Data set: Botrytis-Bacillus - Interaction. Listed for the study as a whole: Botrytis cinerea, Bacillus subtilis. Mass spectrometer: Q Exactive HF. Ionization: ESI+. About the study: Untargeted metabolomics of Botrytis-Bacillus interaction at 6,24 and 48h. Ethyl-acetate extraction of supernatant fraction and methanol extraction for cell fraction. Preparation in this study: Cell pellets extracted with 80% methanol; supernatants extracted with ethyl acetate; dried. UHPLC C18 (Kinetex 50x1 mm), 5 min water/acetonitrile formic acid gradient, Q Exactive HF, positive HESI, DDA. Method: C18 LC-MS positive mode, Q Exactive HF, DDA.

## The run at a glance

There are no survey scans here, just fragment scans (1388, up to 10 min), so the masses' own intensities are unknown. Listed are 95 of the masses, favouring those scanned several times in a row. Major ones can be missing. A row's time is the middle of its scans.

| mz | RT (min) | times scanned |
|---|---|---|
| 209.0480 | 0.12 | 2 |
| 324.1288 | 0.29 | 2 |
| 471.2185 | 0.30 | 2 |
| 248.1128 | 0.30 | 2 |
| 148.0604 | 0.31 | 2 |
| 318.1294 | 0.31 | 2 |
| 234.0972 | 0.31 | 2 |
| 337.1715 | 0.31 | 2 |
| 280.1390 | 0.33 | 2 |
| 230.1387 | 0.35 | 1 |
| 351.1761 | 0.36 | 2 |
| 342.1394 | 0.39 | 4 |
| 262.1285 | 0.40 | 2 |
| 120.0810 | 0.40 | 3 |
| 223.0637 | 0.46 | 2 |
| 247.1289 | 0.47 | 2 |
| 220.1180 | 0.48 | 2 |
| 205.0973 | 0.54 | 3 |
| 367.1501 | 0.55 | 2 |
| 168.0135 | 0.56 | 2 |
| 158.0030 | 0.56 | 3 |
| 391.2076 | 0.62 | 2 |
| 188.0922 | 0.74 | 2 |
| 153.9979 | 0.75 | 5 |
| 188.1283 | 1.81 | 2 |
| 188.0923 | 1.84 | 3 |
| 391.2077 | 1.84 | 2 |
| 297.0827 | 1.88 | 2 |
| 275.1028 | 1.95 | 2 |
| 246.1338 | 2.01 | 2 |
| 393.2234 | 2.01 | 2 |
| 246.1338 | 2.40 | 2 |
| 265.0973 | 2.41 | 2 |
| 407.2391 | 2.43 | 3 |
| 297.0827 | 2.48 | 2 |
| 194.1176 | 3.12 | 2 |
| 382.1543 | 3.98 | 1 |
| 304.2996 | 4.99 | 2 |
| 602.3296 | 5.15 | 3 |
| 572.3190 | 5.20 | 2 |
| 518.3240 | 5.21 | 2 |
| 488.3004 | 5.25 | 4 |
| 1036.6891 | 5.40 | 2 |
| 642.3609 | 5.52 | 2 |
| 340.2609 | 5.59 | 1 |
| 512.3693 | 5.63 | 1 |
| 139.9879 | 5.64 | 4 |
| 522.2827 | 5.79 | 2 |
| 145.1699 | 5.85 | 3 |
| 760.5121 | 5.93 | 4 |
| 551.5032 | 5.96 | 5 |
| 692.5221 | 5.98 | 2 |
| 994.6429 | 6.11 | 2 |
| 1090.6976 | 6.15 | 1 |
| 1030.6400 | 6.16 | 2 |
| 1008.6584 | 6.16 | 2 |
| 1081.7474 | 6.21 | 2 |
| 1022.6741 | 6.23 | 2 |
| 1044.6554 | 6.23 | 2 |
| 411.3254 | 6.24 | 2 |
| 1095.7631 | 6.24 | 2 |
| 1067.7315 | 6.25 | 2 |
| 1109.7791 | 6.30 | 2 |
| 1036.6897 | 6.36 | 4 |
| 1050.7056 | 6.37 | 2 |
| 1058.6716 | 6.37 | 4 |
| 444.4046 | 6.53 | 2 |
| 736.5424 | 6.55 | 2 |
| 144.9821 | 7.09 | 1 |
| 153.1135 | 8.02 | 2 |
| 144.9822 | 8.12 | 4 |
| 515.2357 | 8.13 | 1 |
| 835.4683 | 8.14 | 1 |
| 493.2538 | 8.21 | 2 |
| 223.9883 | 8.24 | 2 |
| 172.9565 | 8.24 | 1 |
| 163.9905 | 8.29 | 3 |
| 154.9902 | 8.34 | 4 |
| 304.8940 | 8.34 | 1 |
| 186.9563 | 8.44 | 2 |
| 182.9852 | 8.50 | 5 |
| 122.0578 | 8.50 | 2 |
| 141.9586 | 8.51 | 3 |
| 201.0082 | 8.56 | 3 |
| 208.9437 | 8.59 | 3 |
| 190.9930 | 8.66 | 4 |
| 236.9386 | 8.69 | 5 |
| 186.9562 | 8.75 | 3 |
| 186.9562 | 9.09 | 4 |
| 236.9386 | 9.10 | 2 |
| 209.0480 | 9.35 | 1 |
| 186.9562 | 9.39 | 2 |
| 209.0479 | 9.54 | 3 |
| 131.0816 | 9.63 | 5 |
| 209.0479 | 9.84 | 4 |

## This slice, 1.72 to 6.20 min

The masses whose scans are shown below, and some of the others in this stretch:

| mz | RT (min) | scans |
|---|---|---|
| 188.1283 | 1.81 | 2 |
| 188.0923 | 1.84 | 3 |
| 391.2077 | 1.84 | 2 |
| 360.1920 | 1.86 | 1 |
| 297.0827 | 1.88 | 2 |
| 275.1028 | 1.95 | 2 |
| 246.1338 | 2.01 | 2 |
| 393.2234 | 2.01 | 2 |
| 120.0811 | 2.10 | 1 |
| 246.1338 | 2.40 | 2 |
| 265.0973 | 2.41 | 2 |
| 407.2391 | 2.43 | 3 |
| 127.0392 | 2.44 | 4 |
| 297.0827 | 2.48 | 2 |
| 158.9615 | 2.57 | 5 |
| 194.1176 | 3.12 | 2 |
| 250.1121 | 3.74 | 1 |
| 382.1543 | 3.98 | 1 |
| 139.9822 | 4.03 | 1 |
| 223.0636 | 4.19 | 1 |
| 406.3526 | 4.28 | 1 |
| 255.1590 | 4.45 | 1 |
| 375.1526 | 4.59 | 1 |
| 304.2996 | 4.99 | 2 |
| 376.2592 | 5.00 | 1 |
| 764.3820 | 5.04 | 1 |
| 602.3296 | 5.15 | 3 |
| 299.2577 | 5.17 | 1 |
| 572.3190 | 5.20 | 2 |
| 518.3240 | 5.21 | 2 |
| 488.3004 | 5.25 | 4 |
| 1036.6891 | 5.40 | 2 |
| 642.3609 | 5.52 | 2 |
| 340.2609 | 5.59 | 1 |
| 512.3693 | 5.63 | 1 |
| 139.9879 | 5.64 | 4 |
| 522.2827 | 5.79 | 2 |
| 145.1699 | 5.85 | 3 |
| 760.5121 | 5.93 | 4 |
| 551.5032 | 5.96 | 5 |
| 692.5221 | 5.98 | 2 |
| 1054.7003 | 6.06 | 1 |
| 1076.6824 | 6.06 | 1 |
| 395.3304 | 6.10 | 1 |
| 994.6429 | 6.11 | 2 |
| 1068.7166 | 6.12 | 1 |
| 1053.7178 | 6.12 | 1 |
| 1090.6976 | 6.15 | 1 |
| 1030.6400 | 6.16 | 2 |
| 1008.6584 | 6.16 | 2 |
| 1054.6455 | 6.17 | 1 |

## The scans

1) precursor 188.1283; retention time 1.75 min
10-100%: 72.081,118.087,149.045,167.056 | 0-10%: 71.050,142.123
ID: Likely formula C9H17NO3 ([M+H]+, ion C9H18NO3+). Much of the strong signal is not assigned to this ion.

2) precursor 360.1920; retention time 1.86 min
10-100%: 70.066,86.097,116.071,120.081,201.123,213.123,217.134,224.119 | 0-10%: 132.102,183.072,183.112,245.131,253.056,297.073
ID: [M+H]+ of C19H25N3O4; probably Phe-Pro-Pro, NC(Cc1ccccc1)C(=O)N1CCCC1C(=O)N1CCCC1C(=O)O or a near isomer. Likely class: Polypeptides.
Fragment ions:
- m/z 224.119 C14H14N3+
- m/z 217.134 C13H17N2O+
- m/z 213.123 C10H17N2O3+
- m/z 201.123 C9H17N2O3+
- m/z 132.102 C6H14NO2+
- m/z 120.081 C8H10N+
- m/z 116.071 C5H10NO2+
- m/z 86.097 C5H12N+
- m/z 70.066 C4H8N+

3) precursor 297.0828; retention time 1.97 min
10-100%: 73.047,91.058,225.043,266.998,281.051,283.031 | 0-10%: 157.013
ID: Likely iron adduct ion: FeC10H25O4S+.

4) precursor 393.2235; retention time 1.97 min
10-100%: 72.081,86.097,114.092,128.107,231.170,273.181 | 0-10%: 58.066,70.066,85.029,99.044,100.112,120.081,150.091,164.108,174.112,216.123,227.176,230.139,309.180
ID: Likely formula C17H32N2O8 ([M+H]+, ion C17H33N2O8+). Likely class: Carboxylic acids and derivatives.
Fragment ions:
- m/z 273.181 C13H25N2O4+
- m/z 230.139 C11H20NO4+
- m/z 227.176 C12H23N2O2+
- m/z 216.123 C10H18NO4+
- m/z 174.112 C8H16NO3+
- m/z 164.108 C10H14NO+
- m/z 150.091 C9H12NO+
- m/z 128.107 C7H14NO+
- m/z 120.081 C8H10N+
- m/z 114.092 C6H12NO+
- m/z 100.112 C6H14N+
- m/z 99.044 C5H7O2+
- m/z 86.097 C5H12N+
- m/z 85.029 C4H5O2+
- m/z 72.081 C4H10N+
- m/z 70.066 C4H8N+
- m/z 58.066 C3H8N+

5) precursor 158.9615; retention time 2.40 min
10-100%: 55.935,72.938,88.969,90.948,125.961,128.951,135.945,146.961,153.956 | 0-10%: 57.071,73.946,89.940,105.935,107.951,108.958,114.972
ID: Likely salt cluster ion.

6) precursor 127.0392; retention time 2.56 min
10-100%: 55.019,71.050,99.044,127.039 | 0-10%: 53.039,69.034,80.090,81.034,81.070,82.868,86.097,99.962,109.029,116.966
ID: Mass differences fit H2O to 109.029, CO to 99.044, CH2O2 to 81.034, C2H2O3 to 53.039. Small ions: 109.029 C6H5O2+, 99.044 C5H7O2+, 81.034 C5H5O+, 71.050 C4H7O+, 69.034 C4H5O+.

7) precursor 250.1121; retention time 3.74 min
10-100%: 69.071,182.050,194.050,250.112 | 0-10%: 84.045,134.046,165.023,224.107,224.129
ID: Tentatively N-(3-methylbut-2-enyl)-2-methylsulfanyl-7H-purin-6-amine, CSc1nc(NCC=C(C)C)c2[nH]cnc2n1 (C11H15N5S, [M+H]+).
Chance of each structure for C11H15N5S [M+H]+:
- N-(3-methylbut-2-enyl)-2-methylsulfanyl-7H-purin-6-amine, CSc1nc(NCC=C(C)C)c2[nH]cnc2n1, p=0.61
- none of these, p=0.39
Fragment ions:
- m/z 250.112 precursor
- m/z 194.050 C7H8N5S+
- m/z 182.050 C6H8N5S+
- m/z 165.023 C6H5N4S+
- m/z 134.046 C5H4N5+
- m/z 69.071 C5H9+

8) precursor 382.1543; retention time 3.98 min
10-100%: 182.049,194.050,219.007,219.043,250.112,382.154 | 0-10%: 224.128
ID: [M+H]+ of C16H23N5O4S, probably CSc1nc(NCC=C(C)C)c2ncn(C3OC(CO)C(O)C3O)c2n1. Likely class: Purine nucleosides.
Chance of each structure for C16H23N5O4S [M+H]+:
- CSc1nc(NCC=C(C)C)c2ncn(C3OC(CO)C(O)C3O)c2n1, p=0.76
- none of these, p=0.24
Fragment ions:
- m/z 382.154 precursor
- m/z 250.112 C11H16N5S+
- m/z 224.128 C12H18NO3+
- m/z 194.050 C7H8N5S+

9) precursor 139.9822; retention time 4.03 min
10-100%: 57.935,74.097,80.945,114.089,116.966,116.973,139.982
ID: Likely inorganic or metal-containing ion.

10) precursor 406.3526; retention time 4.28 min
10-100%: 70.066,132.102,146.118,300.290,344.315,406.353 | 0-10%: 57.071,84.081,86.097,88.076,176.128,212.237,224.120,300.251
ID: [M+H]+ of C22H47NO5; a weak lead is CCCCCCCCCCCCN(CCOCCO)CCOCCOCCO or something close to it. Likely class: Organonitrogen compounds.
Fragment ions:
- m/z 406.353 precursor
- m/z 300.290 C18H38NO2+
- m/z 212.237 C14H30N+
- m/z 176.128 C8H18NO3+
- m/z 146.118 C7H16NO2+
- m/z 132.102 C6H14NO2+
- m/z 88.076 C4H10NO+
- m/z 86.097 C5H12N+
- m/z 84.081 C5H10N+
- m/z 70.066 C4H8N+
- m/z 57.071 C4H9+

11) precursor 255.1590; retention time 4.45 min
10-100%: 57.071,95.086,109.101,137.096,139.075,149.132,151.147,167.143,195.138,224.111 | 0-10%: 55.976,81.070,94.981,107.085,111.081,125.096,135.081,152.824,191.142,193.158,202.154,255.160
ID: Likely formula C14H22O4 ([M+H]+, ion C14H23O4+).
Fragment ions:
- m/z 255.160 precursor
- m/z 195.138 C12H19O2+
- m/z 193.158 C13H21O+
- m/z 167.143 C11H19O+
- m/z 151.147 C11H19+
- m/z 149.132 C11H17+
- m/z 139.075 C8H11O2+
- m/z 137.096 C9H13O+
- m/z 135.081 C9H11O+
- m/z 125.096 C8H13O+
- m/z 111.081 C7H11O+
- m/z 109.101 C8H13+
- m/z 107.085 C8H11+
- m/z 95.086 C7H11+
- m/z 81.070 C6H9+
- m/z 57.071 C4H9+

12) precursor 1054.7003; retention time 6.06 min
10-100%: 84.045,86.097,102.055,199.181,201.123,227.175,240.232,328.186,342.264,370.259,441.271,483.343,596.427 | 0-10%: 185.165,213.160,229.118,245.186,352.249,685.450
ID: [M+H]+ of C53H95N7O14; a weak lead is CCC(C)CCCCCCCCC(O)CC(=O)NC(CCC(=O)O)C(=O)NC(CC(C)C)C(=O)NC(CC(C)C)C(=O)NC(C(=O)NC(CC(=O)O)C(=O)NC(CC(C)C)C(=O)NC(CC(C)C)C(=O)O)C(C)C or something close to it. Likely class: Carboxylic acids and derivatives.
Chance of each structure for C53H95N7O14 [M+H]+:
- CCC(C)CCCCCCCCC(O)CC(=O)NC(CCC(=O)O)C(=O)NC(CC(C)C)C(=O)NC(CC(C)C)C(=O)NC(C(=O)NC(CC(=O)O)C(=O)NC(CC(C)C)C(=O)NC(CC(C)C)C(=O)O)C(C)C, p=0.19
- CC(C)CCCCCCCCCC(O)CC(=O)NC(CCC(=O)O)C(=O)NC(CC(C)C)C(=O)NC(CC(C)C)C(=O)NC(C(=O)NC(CC(=O)O)C(=O)NC(CC(C)C)C(=O)NC(CC(C)C)C(=O)O)C(C)C, p=0.12
- Gageostatin B, CCC(C)CC(C)CCCCCC(O)CC(=O)NC(CCC(=O)O)C(=O)NC(CC(C)C)C(=O)NC(CC(C)C)C(=O)NC(C(=O)NC(CC(=O)O)C(=O)NC(CC(C)C)C(=O)NC(CC(C)C)C(=O)O)C(C)C, p=0.05
- none of these, p=0.64
Fragment ions:
- m/z 596.427 C32H58N3O7+
- m/z 483.343 C26H47N2O6+
- m/z 370.259 C20H36NO5+
- m/z 352.249 C20H34NO4+
- m/z 342.264 C19H36NO4+
- m/z 245.186 C12H25N2O3+
- m/z 240.232 C15H30NO+
- m/z 229.118 C10H17N2O4+
- m/z 227.175 C12H23N2O2+
- m/z 213.160 C11H21N2O2+
- m/z 201.123 C9H17N2O3+
- m/z 199.181 C11H23N2O+
- m/z 185.165 C10H21N2O+
- m/z 102.055 C4H8NO2+
- m/z 86.097 C5H12N+
- m/z 84.045 C4H6NO+

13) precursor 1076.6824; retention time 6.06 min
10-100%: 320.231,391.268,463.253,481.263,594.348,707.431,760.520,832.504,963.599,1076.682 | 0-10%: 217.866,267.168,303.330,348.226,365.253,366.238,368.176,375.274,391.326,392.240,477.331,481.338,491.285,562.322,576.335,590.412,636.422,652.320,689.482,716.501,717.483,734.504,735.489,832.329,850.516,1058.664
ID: Appears at about the same time as scan 12, and the two masses fit one molecule, C53H95N7O14, as [M+H]+ there and [M+Na]+ here. That would make the ion C53H95N7NaO14+.
Chance of each structure for C53H95N7O14 [M+Na]+:
- CC(C)CCCCCCCCCC(O)CC(=O)NC(CCC(=O)O)C(=O)NC(CC(C)C)C(=O)NC(CC(C)C)C(=O)NC(C(=O)NC(CC(=O)O)C(=O)NC(CC(C)C)C(=O)NC(CC(C)C)C(=O)O)C(C)C, p=0.14
- CCC(C)CCCCCCCCC(O)CC(=O)NC(CCC(=O)O)C(=O)NC(CC(C)C)C(=O)NC(CC(C)C)C(=O)NC(C(=O)NC(CC(=O)O)C(=O)NC(CC(C)C)C(=O)NC(CC(C)C)C(=O)O)C(C)C, p=0.13
- Gageostatin B, CCC(C)CC(C)CCCCCC(O)CC(=O)NC(CCC(=O)O)C(=O)NC(CC(C)C)C(=O)NC(CC(C)C)C(=O)NC(C(=O)NC(CC(=O)O)C(=O)NC(CC(C)C)C(=O)NC(CC(C)C)C(=O)O)C(C)C, p=0.03
- none of these, p=0.70
Fragment ions:
- m/z 1076.682 precursor
- m/z 963.599 C47H84N6NaO13+
- m/z 716.501 C32H70N5O12+
- m/z 652.320 C30H46N5O11+
- m/z 348.226 C17H31N3NaO3+
- m/z 267.168 C12H24N2NaO3+

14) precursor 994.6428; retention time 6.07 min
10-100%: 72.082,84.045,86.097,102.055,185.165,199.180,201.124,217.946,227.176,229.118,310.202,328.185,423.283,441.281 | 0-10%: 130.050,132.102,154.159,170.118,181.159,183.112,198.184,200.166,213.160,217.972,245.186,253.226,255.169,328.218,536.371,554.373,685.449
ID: Likely formula C50H87N7O13 ([M+H]+, ion C50H88N7O13+). Likely class: Peptidomimetics.
Chance of each structure for C50H87N7O13 [M+H]+:
- CCCCCCCCCC1CC(=O)NC(CCC(=O)O)C(=O)NC(CC(C)C)C(=O)NC(CC(C)C)C(=O)NC(C(C)C)C(=O)NC(CC(=O)O)C(=O)NC(CC(C)C)C(=O)NC(CC(C)C)C(=O)O1, p=0.23
- Lipopeptide NO, CC(C)CCCCCCC1CC(=O)NC(CCC(=O)O)C(=O)NC(CC(C)C)C(=O)NC(CC(C)C)C(=O)NC(C(C)C)C(=O)NC(CC(=O)O)C(=O)NC(CC(C)C)C(=O)NC(CC(C)C)C(=O)O1, p=0.20
- none of these, p=0.57
Fragment ions:
- m/z 423.283 C18H39N4O7+
- m/z 245.186 C12H25N2O3+
- m/z 229.118 C10H17N2O4+
- m/z 227.176 C12H23N2O2+
- m/z 213.160 C11H21N2O2+
- m/z 201.124 C9H17N2O3+
- m/z 200.166 C11H22NO2+
- m/z 199.180 C11H23N2O+
- m/z 185.165 C10H21N2O+
- m/z 181.159 C12H21O+
- m/z 170.118 C9H16NO2+
- m/z 154.159 C10H20N+
- m/z 132.102 C6H14NO2+
- m/z 130.050 C5H8NO3+
- m/z 102.055 C4H8NO2+
- m/z 86.097 C5H12N+
- m/z 84.045 C4H6NO+
- m/z 72.082 C4H10N+

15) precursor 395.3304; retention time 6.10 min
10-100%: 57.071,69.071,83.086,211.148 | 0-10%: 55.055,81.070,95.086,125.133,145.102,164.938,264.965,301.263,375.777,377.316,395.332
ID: Likely formula C28H42O ([M+H]+, ion C28H43O+).
Chance of each structure:
- CC(C)C(C)C=CC(C)C1CC=C2C3=C(CCC21C)C1(C)CCC(O)CC1=CC3 as [M+H]+, p=0.28
- Cerevisterol, CC(C)C(C)C=CC(C)C1CCC2C3=CC(O)C4(O)CC(O)CCC4(C)C3CCC21C as [M+H-2H2O]+, p=0.14
- none of these, p=0.58
Fragment ions:
- m/z 395.332 precursor
- m/z 211.148 C16H19+
- m/z 145.102 C11H13+
- m/z 125.133 C9H17+
- m/z 95.086 C7H11+
- m/z 83.086 C6H11+
- m/z 81.070 C6H9+
- m/z 69.071 C5H9+
- m/z 57.071 C4H9+
- m/z 55.055 C4H7+

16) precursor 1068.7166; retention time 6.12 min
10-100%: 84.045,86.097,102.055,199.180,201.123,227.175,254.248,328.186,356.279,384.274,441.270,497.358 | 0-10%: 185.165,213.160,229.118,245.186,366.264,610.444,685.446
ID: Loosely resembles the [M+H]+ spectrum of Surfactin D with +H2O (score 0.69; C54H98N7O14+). Small ions: 102.055 C4H8NO2+, 86.097 C5H12N+, 84.045 C4H6NO+. Often a marker: 86.097 (leucine or isoleucine immonium), 84.045 (glutamate or glutamine fragment); isomers are possible.

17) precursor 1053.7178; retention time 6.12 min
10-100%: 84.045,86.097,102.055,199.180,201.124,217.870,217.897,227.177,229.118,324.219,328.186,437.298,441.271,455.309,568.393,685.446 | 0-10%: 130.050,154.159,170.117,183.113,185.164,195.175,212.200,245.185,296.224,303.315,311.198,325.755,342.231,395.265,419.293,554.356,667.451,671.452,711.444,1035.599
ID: [M+NH4]+ of C53H93N7O13; a weak lead is CCCCCCCCCCCCC1CC(=O)NC(CCC(=O)O)C(=O)NC(CC(C)C)C(=O)NC(CC(C)C)C(=O)NC(C(C)C)C(=O)NC(CC(=O)O)C(=O)NC(CC(C)C)C(=O)NC(CC(C)C)C(=O)O1 or something close to it. Likely class: Peptidomimetics.
Fragment ions:
- m/z 229.118 C10H17N2O4+
- m/z 227.177 C12H23N2O2+
- m/z 201.124 C9H17N2O3+
- m/z 199.180 C11H23N2O+
- m/z 195.175 C13H23O+
- m/z 183.113 C9H15N2O2+
- m/z 170.117 C9H16NO2+
- m/z 154.159 C10H20N+
- m/z 130.050 C5H8NO3+
- m/z 102.055 C4H8NO2+
- m/z 86.097 C5H12N+
- m/z 84.045 C4H6NO+

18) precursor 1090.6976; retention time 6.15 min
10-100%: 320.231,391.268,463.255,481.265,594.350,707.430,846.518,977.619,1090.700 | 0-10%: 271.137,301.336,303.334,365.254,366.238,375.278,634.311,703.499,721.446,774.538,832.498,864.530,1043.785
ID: Ion formula probably C54H97N7NaO14+. Another ion of the same compound would help confirm this.
Fragment ions:
- m/z 1090.700 precursor
- m/z 832.498 C44H70N3O12+
- m/z 634.311 C30H44N5O10+
- m/z 375.278 C24H36N2Na+
- m/z 320.231 C16H31N3NaO2+
- m/z 271.137 C6H19N6O6+

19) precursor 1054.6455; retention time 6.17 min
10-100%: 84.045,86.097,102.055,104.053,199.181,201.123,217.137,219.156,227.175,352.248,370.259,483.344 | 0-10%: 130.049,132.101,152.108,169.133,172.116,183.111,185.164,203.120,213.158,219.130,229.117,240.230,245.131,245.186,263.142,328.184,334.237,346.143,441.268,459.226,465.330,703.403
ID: Small ions: 169.133 C9H17N2O+, 102.055 C4H8NO2+, 86.097 C5H12N+, 84.045 C4H6NO+. Often a marker: 86.097 (leucine or isoleucine immonium), 84.045 (glutamate or glutamine fragment); isomers are possible.

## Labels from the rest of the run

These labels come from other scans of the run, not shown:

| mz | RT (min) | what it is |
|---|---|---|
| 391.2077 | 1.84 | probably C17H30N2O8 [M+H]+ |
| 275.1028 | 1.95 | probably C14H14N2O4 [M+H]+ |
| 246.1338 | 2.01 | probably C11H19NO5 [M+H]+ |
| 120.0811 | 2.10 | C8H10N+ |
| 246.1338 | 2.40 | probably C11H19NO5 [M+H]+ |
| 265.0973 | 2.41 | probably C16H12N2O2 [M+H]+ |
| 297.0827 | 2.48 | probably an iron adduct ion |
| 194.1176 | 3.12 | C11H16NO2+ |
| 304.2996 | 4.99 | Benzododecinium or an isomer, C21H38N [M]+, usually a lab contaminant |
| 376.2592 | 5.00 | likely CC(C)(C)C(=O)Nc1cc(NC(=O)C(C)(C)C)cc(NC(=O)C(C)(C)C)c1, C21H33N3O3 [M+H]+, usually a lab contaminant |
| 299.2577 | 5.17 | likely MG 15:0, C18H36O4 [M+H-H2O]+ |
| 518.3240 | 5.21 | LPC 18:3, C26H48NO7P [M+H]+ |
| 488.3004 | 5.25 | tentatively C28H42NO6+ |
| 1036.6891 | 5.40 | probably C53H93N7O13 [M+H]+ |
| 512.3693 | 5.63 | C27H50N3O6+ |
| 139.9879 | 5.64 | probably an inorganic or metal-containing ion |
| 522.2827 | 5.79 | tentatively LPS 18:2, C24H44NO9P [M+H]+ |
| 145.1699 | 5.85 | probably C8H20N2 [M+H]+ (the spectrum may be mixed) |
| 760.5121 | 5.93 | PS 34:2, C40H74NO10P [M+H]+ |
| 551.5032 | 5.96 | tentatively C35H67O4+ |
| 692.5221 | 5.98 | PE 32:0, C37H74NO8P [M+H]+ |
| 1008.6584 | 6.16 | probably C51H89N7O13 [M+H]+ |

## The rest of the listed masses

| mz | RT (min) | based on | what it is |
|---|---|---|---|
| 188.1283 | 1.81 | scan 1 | probably C9H17NO3 [M+H]+ (the spectrum may be mixed) |
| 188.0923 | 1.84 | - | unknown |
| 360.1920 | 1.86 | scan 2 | likely Phe-Pro-Pro or an isomer, C19H25N3O4 [M+H]+ |
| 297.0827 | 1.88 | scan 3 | probably an iron adduct ion |
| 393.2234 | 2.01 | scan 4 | probably C17H32N2O8 [M+H]+ |
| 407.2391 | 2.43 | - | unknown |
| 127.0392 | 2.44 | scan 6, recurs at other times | unknown (perhaps background, or a peak's tail) |
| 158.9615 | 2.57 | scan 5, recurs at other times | probably a salt cluster ion (perhaps background, or a peak's tail) |
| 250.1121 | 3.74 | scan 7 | tentatively N-(3-methylbut-2-enyl)-2-methylsulfanyl-7H-purin-6-amine, C11H15N5S [M+H]+ |
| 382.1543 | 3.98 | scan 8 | likely CSc1nc(NCC=C(C)C)c2ncn(C3OC(CO)C(O)C3O)c2n1, C16H23N5O4S [M+H]+ |
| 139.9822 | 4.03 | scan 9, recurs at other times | probably an inorganic or metal-containing ion (perhaps background, or a peak's tail) |
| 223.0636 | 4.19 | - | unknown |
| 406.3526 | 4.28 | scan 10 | tentatively CCCCCCCCCCCCN(CCOCCO)CCOCCOCCO or an isomer, C22H47NO5 [M+H]+, usually a lab contaminant |
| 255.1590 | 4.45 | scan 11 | probably C14H22O4 [M+H]+ |
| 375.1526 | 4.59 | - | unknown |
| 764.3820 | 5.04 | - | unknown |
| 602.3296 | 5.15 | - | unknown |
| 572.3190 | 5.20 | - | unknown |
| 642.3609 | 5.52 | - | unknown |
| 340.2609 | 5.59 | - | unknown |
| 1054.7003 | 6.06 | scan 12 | tentatively CCC(C)CCCCCCCCC(O)CC(=O)NC(CCC(=O)O)C(=O)NC(CC(C)C)C(=O)NC(CC(C)C)C(=O)NC(C(=O)NC(CC(=O)O)C(=O)NC(CC(C)C)C(=O)NC(CC(C)C)C(=O)O)C(C)C or an isomer, C53H95N7O14 [M+H]+ |
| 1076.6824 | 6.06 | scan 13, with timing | probably [M+Na]+ of the molecule that gives 1054.7003 (C53H95N7O14) |
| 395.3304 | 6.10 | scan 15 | probably C28H42O [M+H]+ |
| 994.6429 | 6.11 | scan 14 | probably C50H87N7O13 [M+H]+ |
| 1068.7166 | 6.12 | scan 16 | unknown |
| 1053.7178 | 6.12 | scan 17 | tentatively CCCCCCCCCCCCC1CC(=O)NC(CCC(=O)O)C(=O)NC(CC(C)C)C(=O)NC(CC(C)C)C(=O)NC(C(C)C)C(=O)NC(CC(=O)O)C(=O)NC(CC(C)C)C(=O)NC(CC(C)C)C(=O)O1 or an isomer, C53H93N7O13 [M+NH4]+ |
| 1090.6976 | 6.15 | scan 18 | tentatively C54H97N7NaO14+ |
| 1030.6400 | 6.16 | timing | probably [M+Na]+ of the molecule that gives 1008.6584 (C51H89N7O13) |
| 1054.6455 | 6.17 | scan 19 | unknown |

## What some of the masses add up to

- At 6.06 min, 2 masses probably come from one molecule, tentatively CCC(C)CCCCCCCCC(O)CC(=O)NC(CCC(=O)O)C(=O)NC(CC(C)C)C(=O)NC(CC(C)C)C(=O)NC(C(=O)NC(CC(=O)O)C(=O)NC(CC(C)C)C(=O)NC(CC(C)C)C(=O)O)C(C)C or an isomer (C53H95N7O14): 1054.7003 [M+H]+ and 1076.6824 [M+Na]+.
- At 6.16 min, 2 masses probably come from one molecule, C51H89N7O13: 1008.6584 [M+H]+ and 1030.6400 [M+Na]+.